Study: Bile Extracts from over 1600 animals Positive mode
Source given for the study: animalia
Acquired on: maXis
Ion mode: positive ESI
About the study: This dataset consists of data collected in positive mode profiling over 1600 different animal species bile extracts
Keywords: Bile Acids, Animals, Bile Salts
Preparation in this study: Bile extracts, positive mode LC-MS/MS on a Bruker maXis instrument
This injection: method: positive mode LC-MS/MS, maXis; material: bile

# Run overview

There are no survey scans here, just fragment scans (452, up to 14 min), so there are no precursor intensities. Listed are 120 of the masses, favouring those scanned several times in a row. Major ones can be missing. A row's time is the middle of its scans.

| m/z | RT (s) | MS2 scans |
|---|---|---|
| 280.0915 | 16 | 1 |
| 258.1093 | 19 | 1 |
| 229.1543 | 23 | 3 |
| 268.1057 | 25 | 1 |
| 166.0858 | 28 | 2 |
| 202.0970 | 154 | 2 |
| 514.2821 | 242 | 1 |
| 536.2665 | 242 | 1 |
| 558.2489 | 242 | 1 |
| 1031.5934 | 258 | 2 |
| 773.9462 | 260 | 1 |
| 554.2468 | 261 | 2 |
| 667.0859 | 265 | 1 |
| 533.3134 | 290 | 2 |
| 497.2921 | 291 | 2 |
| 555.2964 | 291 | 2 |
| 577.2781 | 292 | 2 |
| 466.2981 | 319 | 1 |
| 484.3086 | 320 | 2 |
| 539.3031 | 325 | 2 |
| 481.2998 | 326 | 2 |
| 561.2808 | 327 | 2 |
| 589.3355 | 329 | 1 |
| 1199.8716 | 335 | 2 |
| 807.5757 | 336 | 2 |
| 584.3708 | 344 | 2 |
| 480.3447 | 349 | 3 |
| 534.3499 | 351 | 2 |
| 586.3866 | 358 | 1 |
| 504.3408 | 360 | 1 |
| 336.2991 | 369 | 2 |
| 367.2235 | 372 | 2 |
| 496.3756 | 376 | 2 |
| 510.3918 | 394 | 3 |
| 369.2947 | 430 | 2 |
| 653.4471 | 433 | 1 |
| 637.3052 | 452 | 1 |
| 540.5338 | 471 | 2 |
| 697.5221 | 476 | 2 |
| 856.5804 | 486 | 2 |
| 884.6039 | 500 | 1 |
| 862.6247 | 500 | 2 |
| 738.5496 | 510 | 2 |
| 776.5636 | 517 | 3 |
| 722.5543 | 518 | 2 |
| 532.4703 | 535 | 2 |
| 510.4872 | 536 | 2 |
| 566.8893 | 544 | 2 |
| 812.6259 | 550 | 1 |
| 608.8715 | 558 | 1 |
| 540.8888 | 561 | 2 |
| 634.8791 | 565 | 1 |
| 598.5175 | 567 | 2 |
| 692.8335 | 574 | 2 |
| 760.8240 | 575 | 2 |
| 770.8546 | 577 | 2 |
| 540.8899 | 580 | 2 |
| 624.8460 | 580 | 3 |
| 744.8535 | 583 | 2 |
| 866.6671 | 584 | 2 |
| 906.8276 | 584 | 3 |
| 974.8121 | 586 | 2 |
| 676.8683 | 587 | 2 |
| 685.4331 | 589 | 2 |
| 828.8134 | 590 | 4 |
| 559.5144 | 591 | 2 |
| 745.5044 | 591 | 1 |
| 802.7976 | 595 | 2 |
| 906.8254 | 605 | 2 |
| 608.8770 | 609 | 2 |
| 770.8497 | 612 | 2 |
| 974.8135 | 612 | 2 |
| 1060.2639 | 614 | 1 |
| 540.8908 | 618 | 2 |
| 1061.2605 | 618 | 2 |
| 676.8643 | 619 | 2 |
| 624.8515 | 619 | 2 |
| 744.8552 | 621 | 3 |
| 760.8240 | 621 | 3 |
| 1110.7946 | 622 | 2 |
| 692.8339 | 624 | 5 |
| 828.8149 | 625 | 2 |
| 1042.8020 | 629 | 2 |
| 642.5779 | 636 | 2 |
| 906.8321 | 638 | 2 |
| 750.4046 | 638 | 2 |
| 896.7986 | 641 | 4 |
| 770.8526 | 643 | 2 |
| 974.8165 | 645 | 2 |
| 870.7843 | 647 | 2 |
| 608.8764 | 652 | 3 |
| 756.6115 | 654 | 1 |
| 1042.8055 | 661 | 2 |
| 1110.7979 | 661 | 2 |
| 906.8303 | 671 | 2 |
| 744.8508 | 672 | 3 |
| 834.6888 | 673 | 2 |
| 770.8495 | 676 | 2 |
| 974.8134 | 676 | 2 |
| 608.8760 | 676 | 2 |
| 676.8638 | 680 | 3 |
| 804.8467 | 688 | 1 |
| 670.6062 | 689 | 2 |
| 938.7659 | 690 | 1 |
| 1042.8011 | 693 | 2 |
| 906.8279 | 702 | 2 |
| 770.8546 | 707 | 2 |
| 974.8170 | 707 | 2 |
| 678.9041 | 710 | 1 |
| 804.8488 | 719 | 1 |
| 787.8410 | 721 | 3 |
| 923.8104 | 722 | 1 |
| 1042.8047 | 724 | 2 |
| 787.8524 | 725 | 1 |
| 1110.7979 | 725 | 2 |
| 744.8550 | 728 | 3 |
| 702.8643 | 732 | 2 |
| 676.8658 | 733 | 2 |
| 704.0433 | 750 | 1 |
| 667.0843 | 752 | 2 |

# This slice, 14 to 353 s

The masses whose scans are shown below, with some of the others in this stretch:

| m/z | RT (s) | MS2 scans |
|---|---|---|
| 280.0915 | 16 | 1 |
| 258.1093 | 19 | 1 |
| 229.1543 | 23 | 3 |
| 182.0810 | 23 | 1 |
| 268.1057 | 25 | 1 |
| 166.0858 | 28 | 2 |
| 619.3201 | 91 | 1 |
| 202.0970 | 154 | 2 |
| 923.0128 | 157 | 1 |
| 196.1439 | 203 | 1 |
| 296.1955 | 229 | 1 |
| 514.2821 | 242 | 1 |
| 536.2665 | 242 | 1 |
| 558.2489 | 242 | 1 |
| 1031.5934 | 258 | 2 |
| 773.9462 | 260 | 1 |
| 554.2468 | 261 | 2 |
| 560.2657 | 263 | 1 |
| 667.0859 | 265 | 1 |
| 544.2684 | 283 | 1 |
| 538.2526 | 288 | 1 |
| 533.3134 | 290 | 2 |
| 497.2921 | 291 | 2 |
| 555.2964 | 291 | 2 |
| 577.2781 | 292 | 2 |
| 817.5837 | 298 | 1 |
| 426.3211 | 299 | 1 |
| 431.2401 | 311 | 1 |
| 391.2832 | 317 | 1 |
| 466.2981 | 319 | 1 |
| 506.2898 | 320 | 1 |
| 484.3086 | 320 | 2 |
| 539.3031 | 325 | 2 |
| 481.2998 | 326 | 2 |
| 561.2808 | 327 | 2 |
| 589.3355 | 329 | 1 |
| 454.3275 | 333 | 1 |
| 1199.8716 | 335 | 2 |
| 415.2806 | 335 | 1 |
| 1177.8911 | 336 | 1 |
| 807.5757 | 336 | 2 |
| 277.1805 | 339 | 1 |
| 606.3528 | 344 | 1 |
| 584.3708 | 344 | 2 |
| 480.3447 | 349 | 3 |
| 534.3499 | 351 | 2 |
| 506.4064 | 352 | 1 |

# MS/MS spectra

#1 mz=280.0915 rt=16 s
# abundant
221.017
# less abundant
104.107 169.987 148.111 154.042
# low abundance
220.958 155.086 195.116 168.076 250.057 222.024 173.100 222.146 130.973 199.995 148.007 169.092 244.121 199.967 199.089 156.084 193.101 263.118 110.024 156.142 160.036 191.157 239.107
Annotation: Tentatively Glycero-3-phosphocholine, C[N+](C)(C)CCOP(=O)([O-])OCC(O)CO (C8H20NO6P, [M+Na]+).
Ranked candidates for C8H20NO6P [M+Na]+: 0.58 Glycero-3-phosphocholine, C[N+](C)(C)CCOP(=O)([O-])OCC(O)CO | 0.11 beta-glycerylphosphocholine, C[N+](C)(C)CCOP(=O)([O-])OC(CO)CO | 0.31 other
Annotated peaks: m/z 104.107 C5H14NO+ | m/z 110.024 C5H4NO2+ | m/z 221.017 C5H11NaO6P+

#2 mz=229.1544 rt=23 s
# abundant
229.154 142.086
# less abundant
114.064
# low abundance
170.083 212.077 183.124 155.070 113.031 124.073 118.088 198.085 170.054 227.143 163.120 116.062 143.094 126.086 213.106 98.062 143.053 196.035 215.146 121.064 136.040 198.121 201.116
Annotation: Tentatively Tmap, CC(C(=O)N1CCCC1C(=O)[O-])[N+](C)(C)C (C11H21N2O3, [M]+). This scan alone may not settle the call.
Ranked candidates for C11H20N2O3 [M]+: 0.63 Tmap, CC(C(=O)N1CCCC1C(=O)[O-])[N+](C)(C)C | 0.37 other
Annotated peaks: m/z 142.086 C7H12NO2+ | m/z 155.070 C8H11O3+ | m/z 229.154 precursor

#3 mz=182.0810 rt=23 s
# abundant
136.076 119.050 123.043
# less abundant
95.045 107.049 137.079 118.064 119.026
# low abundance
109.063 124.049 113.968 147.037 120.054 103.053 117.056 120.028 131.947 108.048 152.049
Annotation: Ion C9H12NO3+, likely [M+H]+ of C9H11NO3; structure open. This scan alone may not settle the call.
Ranked candidates for C9H11NO3 [M+H]+: 0.25 Tyrosine, NC(Cc1ccc(O)cc1)C(=O)O | 0.06 o-Tyrosine, NC(Cc1ccccc1O)C(=O)O | 0.03 3-Hydroxyphenylalanine, NC(Cc1cccc(O)c1)C(=O)O | 0.66 other
Annotated peaks: m/z 107.049 C7H7O+ | m/z 123.043 C7H7O2+ | m/z 136.076 C8H10NO+

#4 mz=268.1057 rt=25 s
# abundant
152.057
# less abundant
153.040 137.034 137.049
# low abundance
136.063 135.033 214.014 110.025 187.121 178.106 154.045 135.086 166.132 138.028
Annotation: Ion C10H14N5O4+, likely [M+H]+ of C10H13N5O4; structure open.
Annotated peaks: m/z 137.034 C6H5N2O2+ | m/z 152.057 C5H6N5O+ | m/z 153.040 C5H5N4O2+

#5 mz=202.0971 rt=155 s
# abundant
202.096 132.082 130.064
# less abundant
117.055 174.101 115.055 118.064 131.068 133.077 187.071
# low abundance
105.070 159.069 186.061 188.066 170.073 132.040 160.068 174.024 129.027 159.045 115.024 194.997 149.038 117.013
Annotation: Low-mass fragments fit 105.070 C8H9+.

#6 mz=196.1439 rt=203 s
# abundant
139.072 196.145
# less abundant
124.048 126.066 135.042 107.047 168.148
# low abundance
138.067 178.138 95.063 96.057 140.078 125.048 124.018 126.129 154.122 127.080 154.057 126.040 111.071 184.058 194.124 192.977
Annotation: Ion formula probably C10H18N3O+. This scan alone may not settle the call. Some main peaks are unassigned, so the spectrum may be mixed.

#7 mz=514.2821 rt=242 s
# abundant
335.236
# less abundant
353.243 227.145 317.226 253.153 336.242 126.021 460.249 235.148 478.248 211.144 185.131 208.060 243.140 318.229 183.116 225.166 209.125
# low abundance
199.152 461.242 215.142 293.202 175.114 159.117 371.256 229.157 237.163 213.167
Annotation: Tentatively 7-oxo-taurodeoxycholate, CC(CCC(=O)NCCS(=O)(=O)O)C1CCC2C3C(=O)CC4CC(O)CCC4(C)C3CC(O)C12C (C26H43NO7S, [M+H]+). Class: Steroids and steroid derivatives.
Ranked candidates for C26H43NO7S [M+H]+: 0.66 7-oxo-taurodeoxycholate, CC(CCC(=O)NCCS(=O)(=O)O)C1CCC2C3C(=O)CC4CC(O)CCC4(C)C3CC(O)C12C | 0.34 other
Annotated peaks: m/z 126.021 C2H8NO3S+ | m/z 159.117 C12H15+ | m/z 175.114 C9H19OS+ | m/z 183.116 C14H15+ | m/z 199.152 C12H23S+ | m/z 208.060 C10H10NO4+ | m/z 213.167 C13H25S+ | m/z 215.142 C15H19O+ | m/z 225.166 C14H25S+ | m/z 227.145 C13H23OS+ | m/z 229.157 C16H21O+ | m/z 235.148 C18H19+ | m/z 237.163 C18H21+ | m/z 243.140 C13H23O2S+ | m/z 317.226 C24H29+ | m/z 335.236 C24H31O+ | m/z 371.256 C24H35O3+ | m/z 460.249 C26H38NO4S+

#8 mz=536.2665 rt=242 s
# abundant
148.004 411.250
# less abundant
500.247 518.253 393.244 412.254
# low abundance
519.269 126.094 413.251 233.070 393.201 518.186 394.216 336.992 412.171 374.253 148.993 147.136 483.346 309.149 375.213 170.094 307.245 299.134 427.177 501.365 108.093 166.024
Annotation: Comes out with scan 7, and the two masses fit one molecule, C26H43NO7S, as [M+H]+ there and [M+Na]+ here. Without that clue: [M+Na]+ of C26H43NO7S; probably CC(CCC(=O)NCCS(=O)(=O)O)C1CCC2C3C(O)CC4CC(=O)CCC4(C)C3CC(O)C12C or a near isomer. Class: Steroids and steroid derivatives.
Ranked candidates for C26H43NO7S [M+Na]+: 0.28 CC(CCC(=O)NCCS(=O)(=O)O)C1CCC2C3C(O)CC4CC(=O)CCC4(C)C3CC(O)C12C | 0.72 other
Annotated peaks: m/z 148.004 C2H7NNaO3S+ | m/z 170.094 C10H13NNa+ | m/z 307.245 C20H35S+ | m/z 309.149 C15H26NaO3S+ | m/z 411.250 C24H36NaO4+ | m/z 518.253 C26H41NNaO6S+

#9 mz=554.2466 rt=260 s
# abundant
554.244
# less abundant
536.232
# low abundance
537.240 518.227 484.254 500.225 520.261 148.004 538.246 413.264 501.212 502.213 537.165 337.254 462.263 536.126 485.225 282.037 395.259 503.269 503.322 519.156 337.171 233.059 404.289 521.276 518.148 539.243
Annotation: Mass differences fit H2S to 520.261, 2 H2O to 518.227.

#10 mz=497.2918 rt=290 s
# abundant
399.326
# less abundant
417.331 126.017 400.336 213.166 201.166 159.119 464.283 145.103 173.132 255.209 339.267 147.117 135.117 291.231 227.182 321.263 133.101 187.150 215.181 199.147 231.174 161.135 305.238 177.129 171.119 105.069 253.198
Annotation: [M+H-2H2O]+ of C27H48O8S: 5b-Cyprinol sulfate, CC(CCCC(CO)COS(=O)(=O)O)C1CCC2C3C(O)CC4CC(O)CCC4(C)C3CC(O)C12C, or an isomer much like it. Class: Steroids and steroid derivatives.
Ranked candidates for C27H48O8S [M+H-2H2O]+: 0.28 5b-Cyprinol sulfate, CC(CCCC(CO)COS(=O)(=O)O)C1CCC2C3C(O)CC4CC(O)CCC4(C)C3CC(O)C12C | 0.72 other
Annotated peaks: m/z 105.069 C8H9+ | m/z 133.101 C10H13+ | m/z 135.117 C10H15+ | m/z 147.117 C11H15+ | m/z 161.135 C9H21S+ | m/z 171.119 C10H19S+ | m/z 173.132 C13H17+ | m/z 187.150 C11H23S+ | m/z 199.147 C15H19+ | m/z 201.166 C12H25S+ | m/z 213.166 C13H25S+ | m/z 215.181 C13H27S+ | m/z 227.182 C14H27S+ | m/z 231.174 C16H23O+ | m/z 253.198 C16H29S+ | m/z 255.209 C19H27+ | m/z 291.231 C19H31O2+ | m/z 321.263 C17H37O5+ | m/z 339.267 C24H35O+ | m/z 399.326 C27H43O2+

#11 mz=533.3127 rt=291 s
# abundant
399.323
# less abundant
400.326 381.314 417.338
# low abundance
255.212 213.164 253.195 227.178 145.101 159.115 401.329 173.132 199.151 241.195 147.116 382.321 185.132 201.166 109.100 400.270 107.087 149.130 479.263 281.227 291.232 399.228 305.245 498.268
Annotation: The ion is C27H49O8S+. Some main peaks are unassigned, so the spectrum may be mixed.

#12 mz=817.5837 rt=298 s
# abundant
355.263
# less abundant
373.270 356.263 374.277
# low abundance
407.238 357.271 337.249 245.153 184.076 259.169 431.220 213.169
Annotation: The ion is C48H81O10+. This scan alone may not settle the call.
Annotated peaks: m/z 355.263 C24H35O2+ | m/z 407.238 C30H31O+

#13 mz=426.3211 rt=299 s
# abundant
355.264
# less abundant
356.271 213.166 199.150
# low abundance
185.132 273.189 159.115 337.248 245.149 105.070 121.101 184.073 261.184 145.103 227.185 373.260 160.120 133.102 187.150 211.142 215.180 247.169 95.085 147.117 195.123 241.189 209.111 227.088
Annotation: [M+NH4]+ of C24H40O5: cholic acid, CC(CCC(=O)O)C1CCC2C3C(O)CC4CC(O)CCC4(C)C3CC(O)C12C, or an isomer much like it. Class: Steroids and steroid derivatives.
Ranked candidates for C24H40O5 [M+NH4]+: 0.40 cholic acid, CC(CCC(=O)O)C1CCC2C3C(O)CC4CC(O)CCC4(C)C3CC(O)C12C | 0.06 CC(CCC(=O)O)C1C(O)CC2C3C(O)CC4CCCCC4(C)C3CC(O)C21C | 0.06 CC(CCC(=O)O)C1CC(O)C2C3CCC4CC(O)CCC4(C)C3C(O)CC12C | 0.05 avicholic acid, CC(CCC(=O)O)C1C(O)CC2C3C(O)CC4CC(O)CCC4(C)C3CCC21C | 0.03 CC(CCC(=O)O)C1CCC2C3C(O)CC4CC(O)CCC4(C)C3C(O)CC12C | 0.40 other
Annotated peaks: m/z 95.085 C7H11+ | m/z 105.070 C8H9+ | m/z 121.101 C9H13+ | m/z 133.102 C10H13+ | m/z 147.117 C11H15+ | m/z 185.132 C14H17+ | m/z 195.123 C8H19O5+ | m/z 215.180 C16H23+ | m/z 355.264 C24H35O2+ | m/z 356.271 C24H36O2+•

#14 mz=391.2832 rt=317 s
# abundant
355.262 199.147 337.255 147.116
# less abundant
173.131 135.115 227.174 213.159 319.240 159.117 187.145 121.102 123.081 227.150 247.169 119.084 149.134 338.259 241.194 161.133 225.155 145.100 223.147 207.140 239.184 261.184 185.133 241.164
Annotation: [M+H-H2O]+ of C24H40O5: cholic acid, CC(CCC(=O)O)C1CCC2C3C(O)CC4CC(O)CCC4(C)C3CC(O)C12C, or an isomer much like it.

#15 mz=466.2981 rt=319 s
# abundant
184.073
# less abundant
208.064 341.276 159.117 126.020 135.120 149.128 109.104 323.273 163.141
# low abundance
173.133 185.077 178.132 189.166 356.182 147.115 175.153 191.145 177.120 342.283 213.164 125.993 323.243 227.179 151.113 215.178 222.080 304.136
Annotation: Low-mass fragments fit 173.133 C13H17+, 159.117 C12H15+. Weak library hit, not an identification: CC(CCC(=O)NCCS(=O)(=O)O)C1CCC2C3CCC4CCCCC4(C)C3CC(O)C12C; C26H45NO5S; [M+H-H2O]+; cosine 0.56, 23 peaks.

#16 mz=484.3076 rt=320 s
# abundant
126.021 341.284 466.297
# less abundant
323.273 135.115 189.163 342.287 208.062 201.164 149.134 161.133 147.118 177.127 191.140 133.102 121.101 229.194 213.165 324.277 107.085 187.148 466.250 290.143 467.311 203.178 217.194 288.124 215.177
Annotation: C26H45NO5S, seen as [M+H]+. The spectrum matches Taurolithocholic acid, CC(CCC(=O)NCCS(=O)(=O)O)C1CCC2C3CCC4CC(O)CCC4(C)C3CCC12C (MSI level 2). Compound class: Lipids and lipid-like molecules / Steroids and steroid derivatives.
Annotated peaks: m/z 107.085 C8H11+ | m/z 121.101 C9H13+ | m/z 126.021 C2H8NO3S+ | m/z 133.102 C10H13+ | m/z 147.118 C11H15+ | m/z 161.133 C12H17+ | m/z 177.127 C12H17O+ | m/z 187.148 C14H19+ | m/z 189.163 C14H21+ | m/z 201.164 C15H21+ | m/z 203.178 C15H23+ | m/z 217.194 C16H25+ | m/z 229.194 C17H25+ | m/z 288.124 C13H22NO4S+ | m/z 290.143 C13H24NO4S+ | m/z 323.273 C24H35+ | m/z 341.284 C24H37O+ | m/z 466.297 C26H44NO4S+

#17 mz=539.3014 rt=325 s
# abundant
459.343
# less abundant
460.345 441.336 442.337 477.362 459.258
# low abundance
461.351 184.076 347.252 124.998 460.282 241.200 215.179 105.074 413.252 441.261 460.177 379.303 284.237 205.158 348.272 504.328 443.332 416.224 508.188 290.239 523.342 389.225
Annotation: Ion C27H48NaO7S+, likely [M+Na]+ of C27H48O7S; structure open. Class: Steroids and steroid derivatives.
Annotated peaks: m/z 105.074 C5H13S+ | m/z 215.179 C16H23+ | m/z 441.336 C27H46NaO3+ | m/z 459.343 C27H48NaO4+

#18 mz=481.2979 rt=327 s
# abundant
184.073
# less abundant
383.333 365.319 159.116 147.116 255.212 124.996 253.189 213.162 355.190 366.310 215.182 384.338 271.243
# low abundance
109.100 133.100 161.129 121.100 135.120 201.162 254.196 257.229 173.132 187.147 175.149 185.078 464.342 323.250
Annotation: Low-mass fragments fit 173.132 C13H17+, 147.116 C11H15+.

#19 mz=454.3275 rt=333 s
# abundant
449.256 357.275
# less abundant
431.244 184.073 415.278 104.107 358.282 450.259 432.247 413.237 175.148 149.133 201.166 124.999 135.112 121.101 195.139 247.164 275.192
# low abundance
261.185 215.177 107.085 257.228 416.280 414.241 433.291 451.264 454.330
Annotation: Ion formula probably C22H49NO6P+. This scan alone may not settle the call. Some main peaks are unassigned, so the spectrum may be mixed.

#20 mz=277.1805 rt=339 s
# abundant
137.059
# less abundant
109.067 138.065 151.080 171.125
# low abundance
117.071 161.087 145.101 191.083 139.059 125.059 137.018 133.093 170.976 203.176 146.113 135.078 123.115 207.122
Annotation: Ion C17H25O3+, likely [M+H]+ of C17H24O3; structure open.
Annotated peaks: m/z 125.059 C7H9O2+ | m/z 137.059 C8H9O2+ | m/z 145.101 C11H13+

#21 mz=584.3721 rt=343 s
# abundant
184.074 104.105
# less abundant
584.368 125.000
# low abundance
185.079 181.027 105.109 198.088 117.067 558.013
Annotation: A weak lead: LPC 23:5, C31H54NO7P, [M+H]+.
Annotated peaks: m/z 125.000 C2H6O4P+ | m/z 181.027 C5H10O5P+ | m/z 184.074 C5H15NO4P+ | m/z 584.368 precursor

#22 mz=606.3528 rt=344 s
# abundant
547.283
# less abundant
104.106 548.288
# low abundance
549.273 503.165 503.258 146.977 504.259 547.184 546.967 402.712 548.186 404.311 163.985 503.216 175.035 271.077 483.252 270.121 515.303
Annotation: Appears at about the same time as scan 21, and together they fit one molecule, C31H54NO7P, as [M+H]+ there and [M+Na]+ here. That would make the ion C31H54NNaO7P+.

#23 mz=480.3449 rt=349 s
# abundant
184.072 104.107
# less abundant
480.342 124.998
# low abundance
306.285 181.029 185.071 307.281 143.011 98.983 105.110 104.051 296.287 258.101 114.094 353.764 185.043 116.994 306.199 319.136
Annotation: Ion C24H51NO6P+, likely [M+H]+ of C24H50NO6P; structure open. Class: Glycerophospholipids.
Annotated peaks: m/z 104.107 C5H14NO+ | m/z 184.072 C5H15NO4P+ | m/z 480.342 precursor

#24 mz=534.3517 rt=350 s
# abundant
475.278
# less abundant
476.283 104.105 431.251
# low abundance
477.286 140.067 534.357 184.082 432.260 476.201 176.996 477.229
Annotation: Tentatively 1-O-(2-methoxyhexadecyl)-glycerol-3-phosphocholine, CCCCCCCCCCCCCCC(COCC(O)COP(=O)([O-])OCC[N+](C)(C)C)OC or a related isomer (C25H54NO7P, [M+Na]+). Class: Glycerophospholipids.
Annotated peaks: m/z 140.067 C5H11NNaO2+ | m/z 431.251 C20H41NaO6P+ | m/z 475.278 C22H45NaO7P+ | m/z 534.357 precursor

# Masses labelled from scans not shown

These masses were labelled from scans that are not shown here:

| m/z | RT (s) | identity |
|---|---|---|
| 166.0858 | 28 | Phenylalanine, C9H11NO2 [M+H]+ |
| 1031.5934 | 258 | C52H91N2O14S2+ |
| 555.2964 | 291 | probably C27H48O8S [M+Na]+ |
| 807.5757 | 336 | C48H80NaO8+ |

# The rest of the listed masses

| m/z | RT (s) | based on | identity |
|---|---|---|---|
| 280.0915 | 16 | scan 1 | tentatively Glycero-3-phosphocholine, C8H20NO6P [M+Na]+ |
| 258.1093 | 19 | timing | probably [M+H]+ of the molecule that gives 280.0915 (tentatively Glycero-3-phosphocholine) |
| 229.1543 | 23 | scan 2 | tentatively Tmap, C11H21N2O3 [M]+ |
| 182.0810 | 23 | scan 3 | probably C9H11NO3 [M+H]+ |
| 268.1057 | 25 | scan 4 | probably C10H13N5O4 [M+H]+ |
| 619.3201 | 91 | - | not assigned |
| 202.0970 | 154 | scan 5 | not assigned |
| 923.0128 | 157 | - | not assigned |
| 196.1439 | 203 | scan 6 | tentatively C10H18N3O+ (the spectrum may be mixed) |
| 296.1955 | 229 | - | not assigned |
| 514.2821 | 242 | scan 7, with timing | tentatively 7-oxo-taurodeoxycholate, C26H43NO7S [M+H]+, though it may just be [M+H]+ of the molecule that gives 536.2665 (C26H43NO7S) |
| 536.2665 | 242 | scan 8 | likely CC(CCC(=O)NCCS(=O)(=O)O)C1CCC2C3C(O)CC4CC(=O)CCC4(C)C3CC(O)C12C or an isomer, C26H43NO7S [M+Na]+ |
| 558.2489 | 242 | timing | probably [M+2Na-H]+ of the molecule that gives 536.2665 (C26H43NO7S) |
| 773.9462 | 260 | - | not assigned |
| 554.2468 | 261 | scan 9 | not assigned |
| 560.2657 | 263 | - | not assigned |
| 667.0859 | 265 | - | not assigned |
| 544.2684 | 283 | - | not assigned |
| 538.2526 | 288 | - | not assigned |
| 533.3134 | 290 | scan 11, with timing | probably [M+H]+ of the molecule that gives 555.2964 (C27H48O8S) |
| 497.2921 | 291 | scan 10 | 5b-Cyprinol sulfate or an isomer, C27H48O8S [M+H-2H2O]+ |
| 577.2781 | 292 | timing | probably [M+2Na-H]+ of the molecule that gives 555.2964 (C27H48O8S) |
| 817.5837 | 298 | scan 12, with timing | probably [2M+H]+ of the molecule that gives 426.3211 (cholic acid or an isomer) |
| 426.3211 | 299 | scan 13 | cholic acid or an isomer, C24H40O5 [M+NH4]+ |
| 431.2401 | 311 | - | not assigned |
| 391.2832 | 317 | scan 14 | likely cholic acid or an isomer, C24H40O5 [M+H-H2O]+ |
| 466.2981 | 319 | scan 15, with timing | probably [M+H-H2O]+ of the molecule that gives 484.3086 (putatively Taurolithocholic acid) |
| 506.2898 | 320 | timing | probably [M+Na]+ of the molecule that gives 484.3086 (putatively Taurolithocholic acid) |
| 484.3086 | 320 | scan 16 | putatively Taurolithocholic acid, C26H45NO5S [M+H]+ |
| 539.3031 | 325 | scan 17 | probably C27H48O7S [M+Na]+ |
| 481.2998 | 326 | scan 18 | not assigned |
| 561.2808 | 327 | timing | probably [M+2Na-H]+ of the molecule that gives 539.3031 (C27H48O7S) |
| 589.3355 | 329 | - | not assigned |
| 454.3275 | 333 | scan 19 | tentatively C22H49NO6P+ (the spectrum may be mixed) |
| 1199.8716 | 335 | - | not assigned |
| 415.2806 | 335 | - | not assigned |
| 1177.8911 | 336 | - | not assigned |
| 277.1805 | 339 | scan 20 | probably C17H24O3 [M+H]+ |
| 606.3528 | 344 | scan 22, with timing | probably [M+Na]+ of the molecule that gives 584.3708 (tentatively LPC 23:5) |
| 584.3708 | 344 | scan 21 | tentatively LPC 23:5, C31H54NO7P [M+H]+ |
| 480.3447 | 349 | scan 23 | probably C24H50NO6P [M+H]+ |
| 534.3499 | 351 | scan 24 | tentatively 1-O-(2-methoxyhexadecyl)-glycerol-3-phosphocholine or an isomer, C25H54NO7P [M+Na]+ |
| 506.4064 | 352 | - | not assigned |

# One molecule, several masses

- At 16 s, 2 masses probably come from one molecule, tentatively Glycero-3-phosphocholine (C8H20NO6P): 280.0915 [M+Na]+ and 258.1093 [M+H]+.
- At 242 s, 2 masses probably come from one molecule, likely CC(CCC(=O)NCCS(=O)(=O)O)C1CCC2C3C(O)CC4CC(=O)CCC4(C)C3CC(O)C12C or an isomer (C26H43NO7S): 536.2665 [M+Na]+ and 558.2489 [M+2Na-H]+.
- At 291 s, 3 masses probably come from one molecule, C27H48O8S: 555.2964 [M+Na]+, 533.3134 [M+H]+ and 577.2781 [M+2Na-H]+.
- At 299 s, 2 masses probably come from one molecule, cholic acid or an isomer (C24H40O5): 426.3211 [M+NH4]+ and 817.5837 [2M+H]+.
- At 320 s, 3 masses probably come from one molecule, putatively Taurolithocholic acid (C26H45NO5S): 484.3086 [M+H]+, 506.2898 [M+Na]+ and 466.2981 [M+H-H2O]+.
- At 325 s, 2 masses probably come from one molecule, C27H48O7S: 539.3031 [M+Na]+ and 561.2808 [M+2Na-H]+.
- At 344 s, 2 masses probably come from one molecule, tentatively LPC 23:5 (C31H54NO7P): 584.3708 [M+H]+ and 606.3528 [M+Na]+.